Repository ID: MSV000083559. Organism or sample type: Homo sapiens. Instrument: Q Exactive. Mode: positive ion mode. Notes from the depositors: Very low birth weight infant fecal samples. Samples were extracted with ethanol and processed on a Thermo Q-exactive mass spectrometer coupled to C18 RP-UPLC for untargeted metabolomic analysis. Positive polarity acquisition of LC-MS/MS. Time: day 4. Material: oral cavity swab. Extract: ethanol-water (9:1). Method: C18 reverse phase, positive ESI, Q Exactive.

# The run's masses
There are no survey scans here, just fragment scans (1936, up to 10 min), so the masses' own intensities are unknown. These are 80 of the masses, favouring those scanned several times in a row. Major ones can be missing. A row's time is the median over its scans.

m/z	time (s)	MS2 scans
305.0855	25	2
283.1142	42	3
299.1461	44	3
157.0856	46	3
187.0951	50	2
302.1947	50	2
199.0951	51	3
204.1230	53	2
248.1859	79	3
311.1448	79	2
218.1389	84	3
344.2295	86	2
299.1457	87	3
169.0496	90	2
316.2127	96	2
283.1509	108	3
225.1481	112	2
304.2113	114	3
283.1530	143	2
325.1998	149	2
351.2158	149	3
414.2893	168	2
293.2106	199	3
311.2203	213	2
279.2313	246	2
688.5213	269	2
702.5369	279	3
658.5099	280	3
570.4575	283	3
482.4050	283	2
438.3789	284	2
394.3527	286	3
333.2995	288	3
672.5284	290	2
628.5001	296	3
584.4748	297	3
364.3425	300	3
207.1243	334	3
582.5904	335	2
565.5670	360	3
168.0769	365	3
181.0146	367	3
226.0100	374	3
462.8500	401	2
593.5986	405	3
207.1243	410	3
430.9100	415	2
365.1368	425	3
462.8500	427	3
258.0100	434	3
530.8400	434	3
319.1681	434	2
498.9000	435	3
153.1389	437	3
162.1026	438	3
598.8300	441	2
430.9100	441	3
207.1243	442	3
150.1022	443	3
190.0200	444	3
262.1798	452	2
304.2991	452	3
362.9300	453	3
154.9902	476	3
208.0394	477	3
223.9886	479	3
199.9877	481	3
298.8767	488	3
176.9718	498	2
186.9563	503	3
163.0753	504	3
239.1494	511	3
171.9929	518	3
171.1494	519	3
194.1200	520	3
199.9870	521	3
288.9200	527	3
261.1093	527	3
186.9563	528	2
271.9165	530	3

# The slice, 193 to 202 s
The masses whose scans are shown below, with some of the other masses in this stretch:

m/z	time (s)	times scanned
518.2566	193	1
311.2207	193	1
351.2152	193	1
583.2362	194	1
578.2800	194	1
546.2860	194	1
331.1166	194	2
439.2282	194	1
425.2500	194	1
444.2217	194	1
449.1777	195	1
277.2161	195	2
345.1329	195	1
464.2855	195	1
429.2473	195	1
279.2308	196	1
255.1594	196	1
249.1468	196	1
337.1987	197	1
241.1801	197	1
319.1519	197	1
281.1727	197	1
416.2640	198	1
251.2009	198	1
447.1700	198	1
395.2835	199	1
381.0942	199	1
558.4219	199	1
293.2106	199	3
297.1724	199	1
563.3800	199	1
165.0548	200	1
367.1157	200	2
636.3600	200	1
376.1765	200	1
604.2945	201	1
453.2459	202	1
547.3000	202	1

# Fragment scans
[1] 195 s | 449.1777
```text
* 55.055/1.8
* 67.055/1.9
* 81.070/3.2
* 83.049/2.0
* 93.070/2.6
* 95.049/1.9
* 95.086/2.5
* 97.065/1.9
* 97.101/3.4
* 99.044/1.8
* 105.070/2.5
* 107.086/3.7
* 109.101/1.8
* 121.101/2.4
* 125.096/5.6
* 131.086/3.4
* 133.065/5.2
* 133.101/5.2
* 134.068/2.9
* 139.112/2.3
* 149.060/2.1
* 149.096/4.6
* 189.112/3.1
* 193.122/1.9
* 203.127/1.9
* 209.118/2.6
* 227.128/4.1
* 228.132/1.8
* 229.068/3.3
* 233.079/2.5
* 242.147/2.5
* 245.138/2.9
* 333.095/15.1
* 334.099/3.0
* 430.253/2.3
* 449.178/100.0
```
Tentative composition C21H30NaO9+. Another ion of the same compound would help confirm this.
Peak formulas, by exact mass:
  m/z 449.178 C21H30NaO9+ (precursor)
  m/z 333.095 C15H18NaO7+
  m/z 245.138 C12H21O5+
  m/z 233.079 C11H14NaO4+
  m/z 229.068 C8H14NaO6+
  m/z 227.128 C12H19O4+
  m/z 209.118 C12H17O3+
  m/z 193.122 C12H17O2+
  m/z 189.112 C9H17O4+
  m/z 149.096 C10H13O+
  m/z 149.060 C9H9O2+
  m/z 139.112 C9H15O+
  m/z 133.101 C10H13+
  m/z 133.065 C9H9O+
  m/z 131.086 C10H11+
  m/z 125.096 C8H13O+
  m/z 121.101 C9H13+
  m/z 109.101 C8H13+
  m/z 107.086 C8H11+
  m/z 105.070 C8H9+
  m/z 99.044 C5H7O2+
  m/z 97.101 C7H13+
  m/z 97.065 C6H9O+
  m/z 95.086 C7H11+
  m/z 95.049 C6H7O+
  m/z 93.070 C7H9+
  m/z 83.049 C5H7O+
  m/z 81.070 C6H9+
  m/z 67.055 C5H7+
  m/z 55.055 C4H7+

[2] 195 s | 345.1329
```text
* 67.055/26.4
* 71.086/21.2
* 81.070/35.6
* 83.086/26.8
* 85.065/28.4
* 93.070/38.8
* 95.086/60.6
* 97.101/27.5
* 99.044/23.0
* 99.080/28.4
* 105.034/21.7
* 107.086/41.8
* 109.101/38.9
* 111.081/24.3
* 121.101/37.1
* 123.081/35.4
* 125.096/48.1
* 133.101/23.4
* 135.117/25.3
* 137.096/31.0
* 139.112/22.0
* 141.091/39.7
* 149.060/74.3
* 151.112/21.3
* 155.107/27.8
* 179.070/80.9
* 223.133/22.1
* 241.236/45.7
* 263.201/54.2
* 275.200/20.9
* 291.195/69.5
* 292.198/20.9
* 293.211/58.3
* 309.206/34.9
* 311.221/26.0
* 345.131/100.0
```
Small ions: 151.112 C10H15O+, 139.112 C9H15O+, 135.117 C10H15+, 133.101 C10H13+, 121.101 C9H13+, 111.081 C7H11O+, 109.101 C8H13+, 107.086 C8H11+, 97.101 C7H13+, 95.086 C7H11+, 93.070 C7H9+, 85.065 C5H9O+, 83.086 C6H11+, 81.070 C6H9+, 71.086 C5H11+, 67.055 C5H7+. No formula scored well. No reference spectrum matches.

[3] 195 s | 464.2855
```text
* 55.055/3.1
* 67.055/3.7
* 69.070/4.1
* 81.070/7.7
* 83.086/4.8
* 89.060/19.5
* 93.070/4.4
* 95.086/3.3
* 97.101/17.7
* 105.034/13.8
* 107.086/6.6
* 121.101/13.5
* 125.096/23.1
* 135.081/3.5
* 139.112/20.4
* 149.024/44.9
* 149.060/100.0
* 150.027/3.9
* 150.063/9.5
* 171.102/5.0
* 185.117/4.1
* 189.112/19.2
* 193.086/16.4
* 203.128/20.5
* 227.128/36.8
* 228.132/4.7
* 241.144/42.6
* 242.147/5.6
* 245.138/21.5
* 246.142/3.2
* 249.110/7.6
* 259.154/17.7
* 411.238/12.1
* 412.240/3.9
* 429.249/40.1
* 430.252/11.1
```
Tentative composition C22H42NO9+.
Peak formulas, by exact mass:
  m/z 429.249 C22H37O8+
  m/z 411.238 C22H35O7+
  m/z 259.154 C13H23O5+
  m/z 245.138 C12H21O5+
  m/z 241.144 C13H21O4+
  m/z 227.128 C12H19O4+
  m/z 203.128 C10H19O4+
  m/z 193.086 C11H13O3+
  m/z 189.112 C9H17O4+
  m/z 185.117 C10H17O3+
  m/z 171.102 C9H15O3+
  m/z 149.060 C9H9O2+
  m/z 149.024 C8H5O3+
  m/z 139.112 C9H15O+
  m/z 125.096 C8H13O+
  m/z 121.101 C9H13+
  m/z 107.086 C8H11+
  m/z 105.034 C7H5O+
  m/z 97.101 C7H13+
  m/z 93.070 C7H9+
  m/z 89.060 C4H9O2+
  m/z 83.086 C6H11+
  m/z 81.070 C6H9+
  m/z 69.070 C5H9+

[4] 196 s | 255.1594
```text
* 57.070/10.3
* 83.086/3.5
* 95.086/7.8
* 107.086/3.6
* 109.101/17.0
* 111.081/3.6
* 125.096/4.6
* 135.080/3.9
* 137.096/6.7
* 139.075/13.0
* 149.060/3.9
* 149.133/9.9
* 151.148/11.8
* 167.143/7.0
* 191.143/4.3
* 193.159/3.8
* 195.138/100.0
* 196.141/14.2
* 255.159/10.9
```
C14H23O4+; most likely C14H22O4 as [M+H]+. No structure assigned.
Peak formulas, by exact mass:
  m/z 255.159 C14H23O4+ (precursor)
  m/z 195.138 C12H19O2+
  m/z 191.143 C13H19O+
  m/z 167.143 C11H19O+
  m/z 151.148 C11H19+
  m/z 149.133 C11H17+
  m/z 139.075 C8H11O2+
  m/z 137.096 C9H13O+
  m/z 125.096 C8H13O+
  m/z 109.101 C8H13+
  m/z 95.086 C7H11+
  m/z 57.070 C4H9+

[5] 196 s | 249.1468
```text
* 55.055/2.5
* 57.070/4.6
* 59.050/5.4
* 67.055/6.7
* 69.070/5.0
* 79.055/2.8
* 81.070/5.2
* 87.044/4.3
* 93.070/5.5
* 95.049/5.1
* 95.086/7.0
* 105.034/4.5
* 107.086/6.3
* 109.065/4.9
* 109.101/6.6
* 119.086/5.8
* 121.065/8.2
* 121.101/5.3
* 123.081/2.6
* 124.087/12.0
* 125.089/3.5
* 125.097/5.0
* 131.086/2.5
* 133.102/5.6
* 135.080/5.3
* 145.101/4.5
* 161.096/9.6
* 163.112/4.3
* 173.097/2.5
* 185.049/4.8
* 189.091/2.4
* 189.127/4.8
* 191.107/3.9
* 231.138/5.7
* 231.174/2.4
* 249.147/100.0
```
C13H22NaO3+; most likely C13H22O3 as [M+Na]+. No structure assigned. Another ion of the same compound would help confirm this.
Peak formulas, by exact mass:
  m/z 249.147 C13H22NaO3+ (precursor)
  m/z 189.127 C13H17O+
  m/z 163.112 C11H15O+
  m/z 161.096 C11H13O+
  m/z 145.101 C11H13+
  m/z 135.080 C9H11O+
  m/z 133.102 C10H13+
  m/z 131.086 C10H11+
  m/z 125.097 C8H13O+
  m/z 123.081 C8H11O+
  m/z 121.101 C9H13+
  m/z 121.065 C8H9O+
  m/z 119.086 C9H11+
  m/z 109.101 C8H13+
  m/z 109.065 C7H9O+
  m/z 107.086 C8H11+
  m/z 105.034 C7H5O+
  m/z 95.086 C7H11+
  m/z 95.049 C6H7O+
  m/z 93.070 C7H9+
  m/z 87.044 C4H7O2+
  m/z 81.070 C6H9+
  m/z 79.055 C6H7+
  m/z 69.070 C5H9+
  m/z 67.055 C5H7+
  m/z 59.050 C3H7O+
  m/z 57.070 C4H9+
  m/z 55.055 C4H7+

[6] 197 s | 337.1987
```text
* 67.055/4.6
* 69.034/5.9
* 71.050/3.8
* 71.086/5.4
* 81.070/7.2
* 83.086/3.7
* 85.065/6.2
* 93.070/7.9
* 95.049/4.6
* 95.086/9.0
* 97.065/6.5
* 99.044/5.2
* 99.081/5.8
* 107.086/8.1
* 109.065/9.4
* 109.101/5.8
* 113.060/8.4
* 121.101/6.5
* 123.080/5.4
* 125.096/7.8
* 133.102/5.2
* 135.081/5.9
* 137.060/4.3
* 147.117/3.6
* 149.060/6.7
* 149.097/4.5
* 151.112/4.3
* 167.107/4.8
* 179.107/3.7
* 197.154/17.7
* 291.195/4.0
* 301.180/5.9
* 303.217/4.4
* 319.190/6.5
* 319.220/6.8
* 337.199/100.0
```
Small ions: 151.112 C10H15O+, 147.117 C11H15+, 133.102 C10H13+, 121.101 C9H13+, 113.060 C6H9O2+, 109.101 C8H13+, 107.086 C8H11+, 99.081 C6H11O+, 97.065 C6H9O+, 95.086 C7H11+, 95.049 C6H7O+, 93.070 C7H9+, 85.065 C5H9O+, 83.086 C6H11+, 81.070 C6H9+, 71.086 C5H11+, 71.050 C4H7O+, 69.034 C4H5O+, 67.055 C5H7+. Formula candidates: C14H29N2O7+, score 0.10; C17H30NaO5+, score 0.09. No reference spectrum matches.

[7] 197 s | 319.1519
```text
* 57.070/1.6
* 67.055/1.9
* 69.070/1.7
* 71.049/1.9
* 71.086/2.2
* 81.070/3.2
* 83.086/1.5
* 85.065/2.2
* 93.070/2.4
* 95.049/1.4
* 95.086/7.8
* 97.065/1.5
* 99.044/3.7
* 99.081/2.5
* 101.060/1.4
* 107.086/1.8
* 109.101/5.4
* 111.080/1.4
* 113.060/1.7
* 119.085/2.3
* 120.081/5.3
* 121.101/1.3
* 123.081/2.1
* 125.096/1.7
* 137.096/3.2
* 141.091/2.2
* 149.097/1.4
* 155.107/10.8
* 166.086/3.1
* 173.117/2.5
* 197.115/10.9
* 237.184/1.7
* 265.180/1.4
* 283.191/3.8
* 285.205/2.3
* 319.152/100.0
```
Small ions: 149.097 C10H13O+, 141.091 C8H13O2+, 123.081 C8H11O+, 121.101 C9H13+, 120.081 C8H10N+, 119.085 C9H11+, 109.101 C8H13+, 107.086 C8H11+, 99.081 C6H11O+, 99.044 C5H7O2+, 97.065 C6H9O+, 95.086 C7H11+, 93.070 C7H9+, 85.065 C5H9O+, 83.086 C6H11+, 81.070 C6H9+, 71.086 C5H11+, 71.049 C4H7O+, 69.070 C5H9+, 67.055 C5H7+, 57.070 C4H9+. Possible markers: 120.081 (phenylalanine immonium). No formula scored well. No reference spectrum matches.

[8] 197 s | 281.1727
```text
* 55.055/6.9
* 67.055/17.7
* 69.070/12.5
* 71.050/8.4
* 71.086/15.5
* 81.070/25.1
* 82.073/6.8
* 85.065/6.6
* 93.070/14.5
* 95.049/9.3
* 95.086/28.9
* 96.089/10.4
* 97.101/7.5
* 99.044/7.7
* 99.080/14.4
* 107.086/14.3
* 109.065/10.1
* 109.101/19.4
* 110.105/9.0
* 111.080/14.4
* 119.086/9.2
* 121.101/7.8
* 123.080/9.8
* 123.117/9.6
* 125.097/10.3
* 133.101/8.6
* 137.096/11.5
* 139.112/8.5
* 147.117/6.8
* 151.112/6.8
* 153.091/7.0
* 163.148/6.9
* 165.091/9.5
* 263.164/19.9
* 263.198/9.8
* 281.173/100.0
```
Small ions: 133.101 C10H13+, 125.097 C8H13O+, 123.117 C9H15+, 109.101 C8H13+, 97.101 C7H13+, 95.086 C7H11+, 85.065 C5H9O+, 81.070 C6H9+, 71.086 C5H11+, 71.050 C4H7O+, 69.070 C5H9+, 67.055 C5H7+, 55.055 C4H7+. Formula candidates: C10H26N4O3P+, score 0.47. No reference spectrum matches.

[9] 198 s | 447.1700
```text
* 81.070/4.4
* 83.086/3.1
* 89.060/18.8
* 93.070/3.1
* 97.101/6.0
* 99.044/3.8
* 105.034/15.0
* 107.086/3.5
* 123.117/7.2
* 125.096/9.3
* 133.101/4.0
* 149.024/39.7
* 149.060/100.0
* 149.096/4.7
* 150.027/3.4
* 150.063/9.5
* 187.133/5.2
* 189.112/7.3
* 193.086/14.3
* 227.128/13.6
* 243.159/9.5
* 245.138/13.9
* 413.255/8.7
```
Small ions: 123.117 C9H15+, 97.101 C7H13+, 89.060 C4H9O2+. Possible markers: 89.060 (polyethylene glycol unit). No formula scored well. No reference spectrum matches.

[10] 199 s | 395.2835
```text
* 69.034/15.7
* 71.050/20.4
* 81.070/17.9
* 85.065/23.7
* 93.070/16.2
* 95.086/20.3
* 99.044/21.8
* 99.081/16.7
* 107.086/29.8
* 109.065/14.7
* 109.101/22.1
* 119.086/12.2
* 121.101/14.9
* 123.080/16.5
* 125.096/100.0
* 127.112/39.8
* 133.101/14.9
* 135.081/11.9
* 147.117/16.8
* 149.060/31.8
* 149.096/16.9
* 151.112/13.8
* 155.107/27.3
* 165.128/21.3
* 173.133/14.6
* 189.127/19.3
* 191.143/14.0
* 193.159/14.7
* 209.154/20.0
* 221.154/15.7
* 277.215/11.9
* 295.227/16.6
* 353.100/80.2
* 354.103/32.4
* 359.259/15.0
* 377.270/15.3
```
Small ions: 173.133 C13H17+, 165.128 C11H17O+, 155.107 C9H15O2+, 149.096 C10H13O+, 147.117 C11H15+, 135.081 C9H11O+, 133.101 C10H13+, 127.112 C8H15O+, 121.101 C9H13+, 119.086 C9H11+, 109.101 C8H13+, 107.086 C8H11+, 99.044 C5H7O2+, 95.086 C7H11+, 93.070 C7H9+, 85.065 C5H9O+, 81.070 C6H9+, 71.050 C4H7O+, 69.034 C4H5O+. No formula scored well. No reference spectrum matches.

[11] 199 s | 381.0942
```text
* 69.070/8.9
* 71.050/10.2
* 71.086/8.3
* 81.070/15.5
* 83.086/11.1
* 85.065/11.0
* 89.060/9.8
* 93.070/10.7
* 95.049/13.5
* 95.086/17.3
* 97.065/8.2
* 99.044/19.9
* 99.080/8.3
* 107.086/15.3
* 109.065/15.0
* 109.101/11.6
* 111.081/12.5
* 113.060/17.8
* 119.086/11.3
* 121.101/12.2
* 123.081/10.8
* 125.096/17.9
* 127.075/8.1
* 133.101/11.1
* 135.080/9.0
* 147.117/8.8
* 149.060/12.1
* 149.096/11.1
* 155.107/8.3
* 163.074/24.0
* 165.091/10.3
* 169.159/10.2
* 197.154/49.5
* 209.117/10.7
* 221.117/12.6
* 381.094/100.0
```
Tentative composition C19H18NaO7+. A better scan would help confirm this.
Peak formulas, by exact mass:
  m/z 381.094 C19H18NaO7+ (precursor)
  m/z 165.091 C10H13O2+
  m/z 163.074 C8H12NaO2+
  m/z 149.096 C10H13O+
  m/z 149.060 C9H9O2+
  m/z 147.117 C11H15+
  m/z 135.080 C9H11O+
  m/z 133.101 C10H13+
  m/z 127.075 C7H11O2+
  m/z 125.096 C8H13O+
  m/z 123.081 C8H11O+
  m/z 121.101 C9H13+
  m/z 119.086 C9H11+
  m/z 113.060 C6H9O2+
  m/z 111.081 C7H11O+
  m/z 109.101 C8H13+
  m/z 109.065 C7H9O+
  m/z 107.086 C8H11+
  m/z 99.080 C6H11O+
  m/z 99.044 C5H7O2+
  m/z 97.065 C6H9O+
  m/z 95.086 C7H11+
  m/z 95.049 C6H7O+
  m/z 93.070 C7H9+
  m/z 89.060 C4H9O2+
  m/z 85.065 C5H9O+
  m/z 83.086 C6H11+
  m/z 81.070 C6H9+
  m/z 71.086 C5H11+
  m/z 71.050 C4H7O+
  m/z 69.070 C5H9+

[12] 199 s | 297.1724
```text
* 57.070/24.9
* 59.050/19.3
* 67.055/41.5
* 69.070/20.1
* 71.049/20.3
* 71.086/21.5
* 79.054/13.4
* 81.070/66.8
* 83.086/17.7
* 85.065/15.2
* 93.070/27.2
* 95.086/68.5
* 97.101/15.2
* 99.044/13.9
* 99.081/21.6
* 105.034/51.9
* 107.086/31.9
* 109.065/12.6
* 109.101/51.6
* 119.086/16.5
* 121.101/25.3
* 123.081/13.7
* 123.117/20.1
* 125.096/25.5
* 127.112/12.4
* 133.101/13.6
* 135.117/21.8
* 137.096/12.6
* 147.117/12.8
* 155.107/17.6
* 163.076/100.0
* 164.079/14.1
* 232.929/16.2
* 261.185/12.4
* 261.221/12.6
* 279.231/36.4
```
Small ions: 147.117 C11H15+, 137.096 C9H13O+, 135.117 C10H15+, 133.101 C10H13+, 127.112 C8H15O+, 123.117 C9H15+, 121.101 C9H13+, 119.086 C9H11+, 109.101 C8H13+, 109.065 C7H9O+, 107.086 C8H11+, 97.101 C7H13+, 95.086 C7H11+, 93.070 C7H9+, 85.065 C5H9O+, 83.086 C6H11+, 81.070 C6H9+, 79.054 C6H7+, 71.086 C5H11+, 71.049 C4H7O+, 69.070 C5H9+, 67.055 C5H7+, 59.050 C3H7O+, 57.070 C4H9+. Formula candidates: C16H26ClN2O+, score 0.18. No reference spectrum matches.

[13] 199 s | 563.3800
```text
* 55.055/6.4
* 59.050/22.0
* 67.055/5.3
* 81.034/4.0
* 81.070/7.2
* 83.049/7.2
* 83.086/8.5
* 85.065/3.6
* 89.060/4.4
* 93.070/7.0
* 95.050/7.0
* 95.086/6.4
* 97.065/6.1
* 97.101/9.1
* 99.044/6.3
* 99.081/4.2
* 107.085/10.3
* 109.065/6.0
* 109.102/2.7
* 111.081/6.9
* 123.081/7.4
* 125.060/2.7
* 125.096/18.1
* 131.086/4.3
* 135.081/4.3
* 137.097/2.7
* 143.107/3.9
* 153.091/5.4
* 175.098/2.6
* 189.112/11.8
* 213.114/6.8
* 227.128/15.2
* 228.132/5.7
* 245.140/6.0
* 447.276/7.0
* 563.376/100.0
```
Tentatively PPG (9), CC(O)COC(C)COC(C)COC(C)COC(C)COC(C)COC(C)COC(C)COC(C)CO (C27H56O10, [M+Na]+). Another ion of the same compound would help confirm this.
Peak formulas, by exact mass:
  m/z 563.376 C27H56NaO10+ (precursor)
  m/z 245.140 C12H21O5+
  m/z 227.128 C12H19O4+
  m/z 213.114 C11H17O4+
  m/z 189.112 C9H17O4+
  m/z 153.091 C9H13O2+
  m/z 143.107 C8H15O2+
  m/z 137.097 C9H13O+
  m/z 135.081 C9H11O+
  m/z 131.086 C10H11+
  m/z 125.096 C8H13O+
  m/z 125.060 C7H9O2+
  m/z 123.081 C8H11O+
  m/z 111.081 C7H11O+
  m/z 109.102 C8H13+
  m/z 109.065 C7H9O+
  m/z 107.085 C8H11+
  m/z 99.081 C6H11O+
  m/z 99.044 C5H7O2+
  m/z 97.101 C7H13+
  m/z 97.065 C6H9O+
  m/z 95.086 C7H11+
  m/z 95.050 C6H7O+
  m/z 93.070 C7H9+
  m/z 89.060 C4H9O2+
  m/z 85.065 C5H9O+
  m/z 83.086 C6H11+
  m/z 83.049 C5H7O+
  m/z 81.070 C6H9+
  m/z 81.034 C5H5O+
  m/z 67.055 C5H7+
  m/z 59.050 C3H7O+
  m/z 55.055 C4H7+

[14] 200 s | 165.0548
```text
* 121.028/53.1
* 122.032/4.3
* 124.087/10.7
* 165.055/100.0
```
Tentative composition C9H9O3+.
Peak formulas, by exact mass:
  m/z 165.055 C9H9O3+ (precursor)
  m/z 121.028 C7H5O2+

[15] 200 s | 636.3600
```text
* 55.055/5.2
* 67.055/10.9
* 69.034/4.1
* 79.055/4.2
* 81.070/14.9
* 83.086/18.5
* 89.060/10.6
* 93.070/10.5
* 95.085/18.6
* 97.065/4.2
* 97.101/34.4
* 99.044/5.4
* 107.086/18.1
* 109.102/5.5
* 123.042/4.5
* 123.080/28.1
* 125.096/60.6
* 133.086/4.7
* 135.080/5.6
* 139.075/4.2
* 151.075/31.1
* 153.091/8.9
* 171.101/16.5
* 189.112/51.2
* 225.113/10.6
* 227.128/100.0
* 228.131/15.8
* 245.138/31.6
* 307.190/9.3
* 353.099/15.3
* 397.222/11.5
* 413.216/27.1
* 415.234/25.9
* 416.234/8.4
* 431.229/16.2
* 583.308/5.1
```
Tentative composition C30H54NO13+.
Peak formulas, by exact mass:
  m/z 431.229 C21H35O9+
  m/z 415.234 C21H35O8+
  m/z 413.216 C21H33O8+
  m/z 397.222 C21H33O7+
  m/z 307.190 C18H27O4+
  m/z 245.138 C12H21O5+
  m/z 227.128 C12H19O4+
  m/z 225.113 C12H17O4+
  m/z 189.112 C9H17O4+
  m/z 171.101 C9H15O3+
  m/z 153.091 C9H13O2+
  m/z 151.075 C9H11O2+
  m/z 139.075 C8H11O2+
  m/z 135.080 C9H11O+
  m/z 133.086 C6H13O3+
  m/z 125.096 C8H13O+
  m/z 123.080 C8H11O+
  m/z 109.102 C8H13+
  m/z 107.086 C8H11+
  m/z 99.044 C5H7O2+
  m/z 97.101 C7H13+
  m/z 97.065 C6H9O+
  m/z 95.085 C7H11+
  m/z 93.070 C7H9+
  m/z 89.060 C4H9O2+
  m/z 83.086 C6H11+
  m/z 81.070 C6H9+
  m/z 79.055 C6H7+
  m/z 69.034 C4H5O+
  m/z 67.055 C5H7+
  m/z 55.055 C4H7+

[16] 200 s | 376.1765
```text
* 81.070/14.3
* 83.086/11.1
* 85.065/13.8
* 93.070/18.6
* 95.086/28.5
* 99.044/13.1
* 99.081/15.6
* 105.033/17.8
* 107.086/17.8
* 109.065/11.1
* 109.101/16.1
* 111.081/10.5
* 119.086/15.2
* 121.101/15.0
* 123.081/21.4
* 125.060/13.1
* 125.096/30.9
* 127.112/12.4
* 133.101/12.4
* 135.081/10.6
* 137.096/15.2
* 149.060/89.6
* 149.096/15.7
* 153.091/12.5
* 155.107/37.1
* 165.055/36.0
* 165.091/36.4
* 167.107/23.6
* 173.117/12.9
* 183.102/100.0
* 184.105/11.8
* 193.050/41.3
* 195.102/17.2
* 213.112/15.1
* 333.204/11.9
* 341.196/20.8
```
Tentative composition C20H26NO6+. A better scan would help confirm this.
Peak formulas, by exact mass:
  m/z 213.112 C11H17O4+
  m/z 195.102 C11H15O3+
  m/z 193.050 C10H9O4+
  m/z 183.102 C10H15O3+
  m/z 173.117 C9H17O3+
  m/z 167.107 C10H15O2+
  m/z 165.091 C10H13O2+
  m/z 165.055 C9H9O3+
  m/z 155.107 C9H15O2+
  m/z 153.091 C9H13O2+
  m/z 149.096 C10H13O+
  m/z 149.060 C9H9O2+
  m/z 137.096 C9H13O+
  m/z 135.081 C9H11O+
  m/z 133.101 C10H13+
  m/z 127.112 C8H15O+
  m/z 125.096 C8H13O+
  m/z 125.060 C7H9O2+
  m/z 123.081 C8H11O+
  m/z 121.101 C9H13+
  m/z 119.086 C9H11+
  m/z 111.081 C7H11O+
  m/z 109.101 C8H13+
  m/z 109.065 C7H9O+
  m/z 107.086 C8H11+
  m/z 105.033 C7H5O+
  m/z 99.081 C6H11O+
  m/z 99.044 C5H7O2+
  m/z 95.086 C7H11+
  m/z 93.070 C7H9+
  m/z 85.065 C5H9O+
  m/z 83.086 C6H11+
  m/z 81.070 C6H9+

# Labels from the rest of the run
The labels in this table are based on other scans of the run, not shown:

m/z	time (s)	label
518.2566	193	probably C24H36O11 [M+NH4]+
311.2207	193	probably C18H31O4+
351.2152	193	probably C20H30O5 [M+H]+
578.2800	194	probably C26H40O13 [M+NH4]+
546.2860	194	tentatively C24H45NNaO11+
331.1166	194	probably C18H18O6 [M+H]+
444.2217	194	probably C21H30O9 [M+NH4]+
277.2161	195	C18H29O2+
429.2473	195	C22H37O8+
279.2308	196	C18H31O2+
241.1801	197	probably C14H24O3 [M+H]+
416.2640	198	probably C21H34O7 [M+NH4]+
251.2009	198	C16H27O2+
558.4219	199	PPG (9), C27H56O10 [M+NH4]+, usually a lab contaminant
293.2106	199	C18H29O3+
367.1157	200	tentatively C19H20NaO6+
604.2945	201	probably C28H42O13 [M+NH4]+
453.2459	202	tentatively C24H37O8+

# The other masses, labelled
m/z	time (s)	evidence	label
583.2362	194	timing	probably [M+Na]+ of the molecule that gives 578.2800 (C26H40O13)
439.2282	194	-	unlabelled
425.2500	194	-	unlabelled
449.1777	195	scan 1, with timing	probably [M+Na]+ of the molecule that gives 444.2217 (C21H30O9)
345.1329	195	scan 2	unlabelled
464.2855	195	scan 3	tentatively C22H42NO9+
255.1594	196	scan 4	probably C14H22O4 [M+H]+
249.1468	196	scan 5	probably C13H22O3 [M+Na]+
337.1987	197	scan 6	unlabelled
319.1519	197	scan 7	unlabelled
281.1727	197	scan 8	unlabelled
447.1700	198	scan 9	unlabelled
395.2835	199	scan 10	unlabelled
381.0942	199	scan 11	tentatively C19H18NaO7+
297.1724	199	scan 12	unlabelled
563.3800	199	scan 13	tentatively PPG (9), C27H56O10 [M+Na]+, usually a lab contaminant
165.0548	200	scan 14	tentatively C9H9O3+
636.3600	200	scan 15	tentatively C30H54NO13+
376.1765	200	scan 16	tentatively C20H26NO6+
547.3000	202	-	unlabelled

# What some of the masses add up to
- At 194 s, 2 masses probably come from one molecule, C26H40O13: 578.2800 [M+NH4]+ and 583.2362 [M+Na]+.
- At 194 s, 2 masses probably come from one molecule, C21H30O9: 444.2217 [M+NH4]+ and 449.1777 [M+Na]+.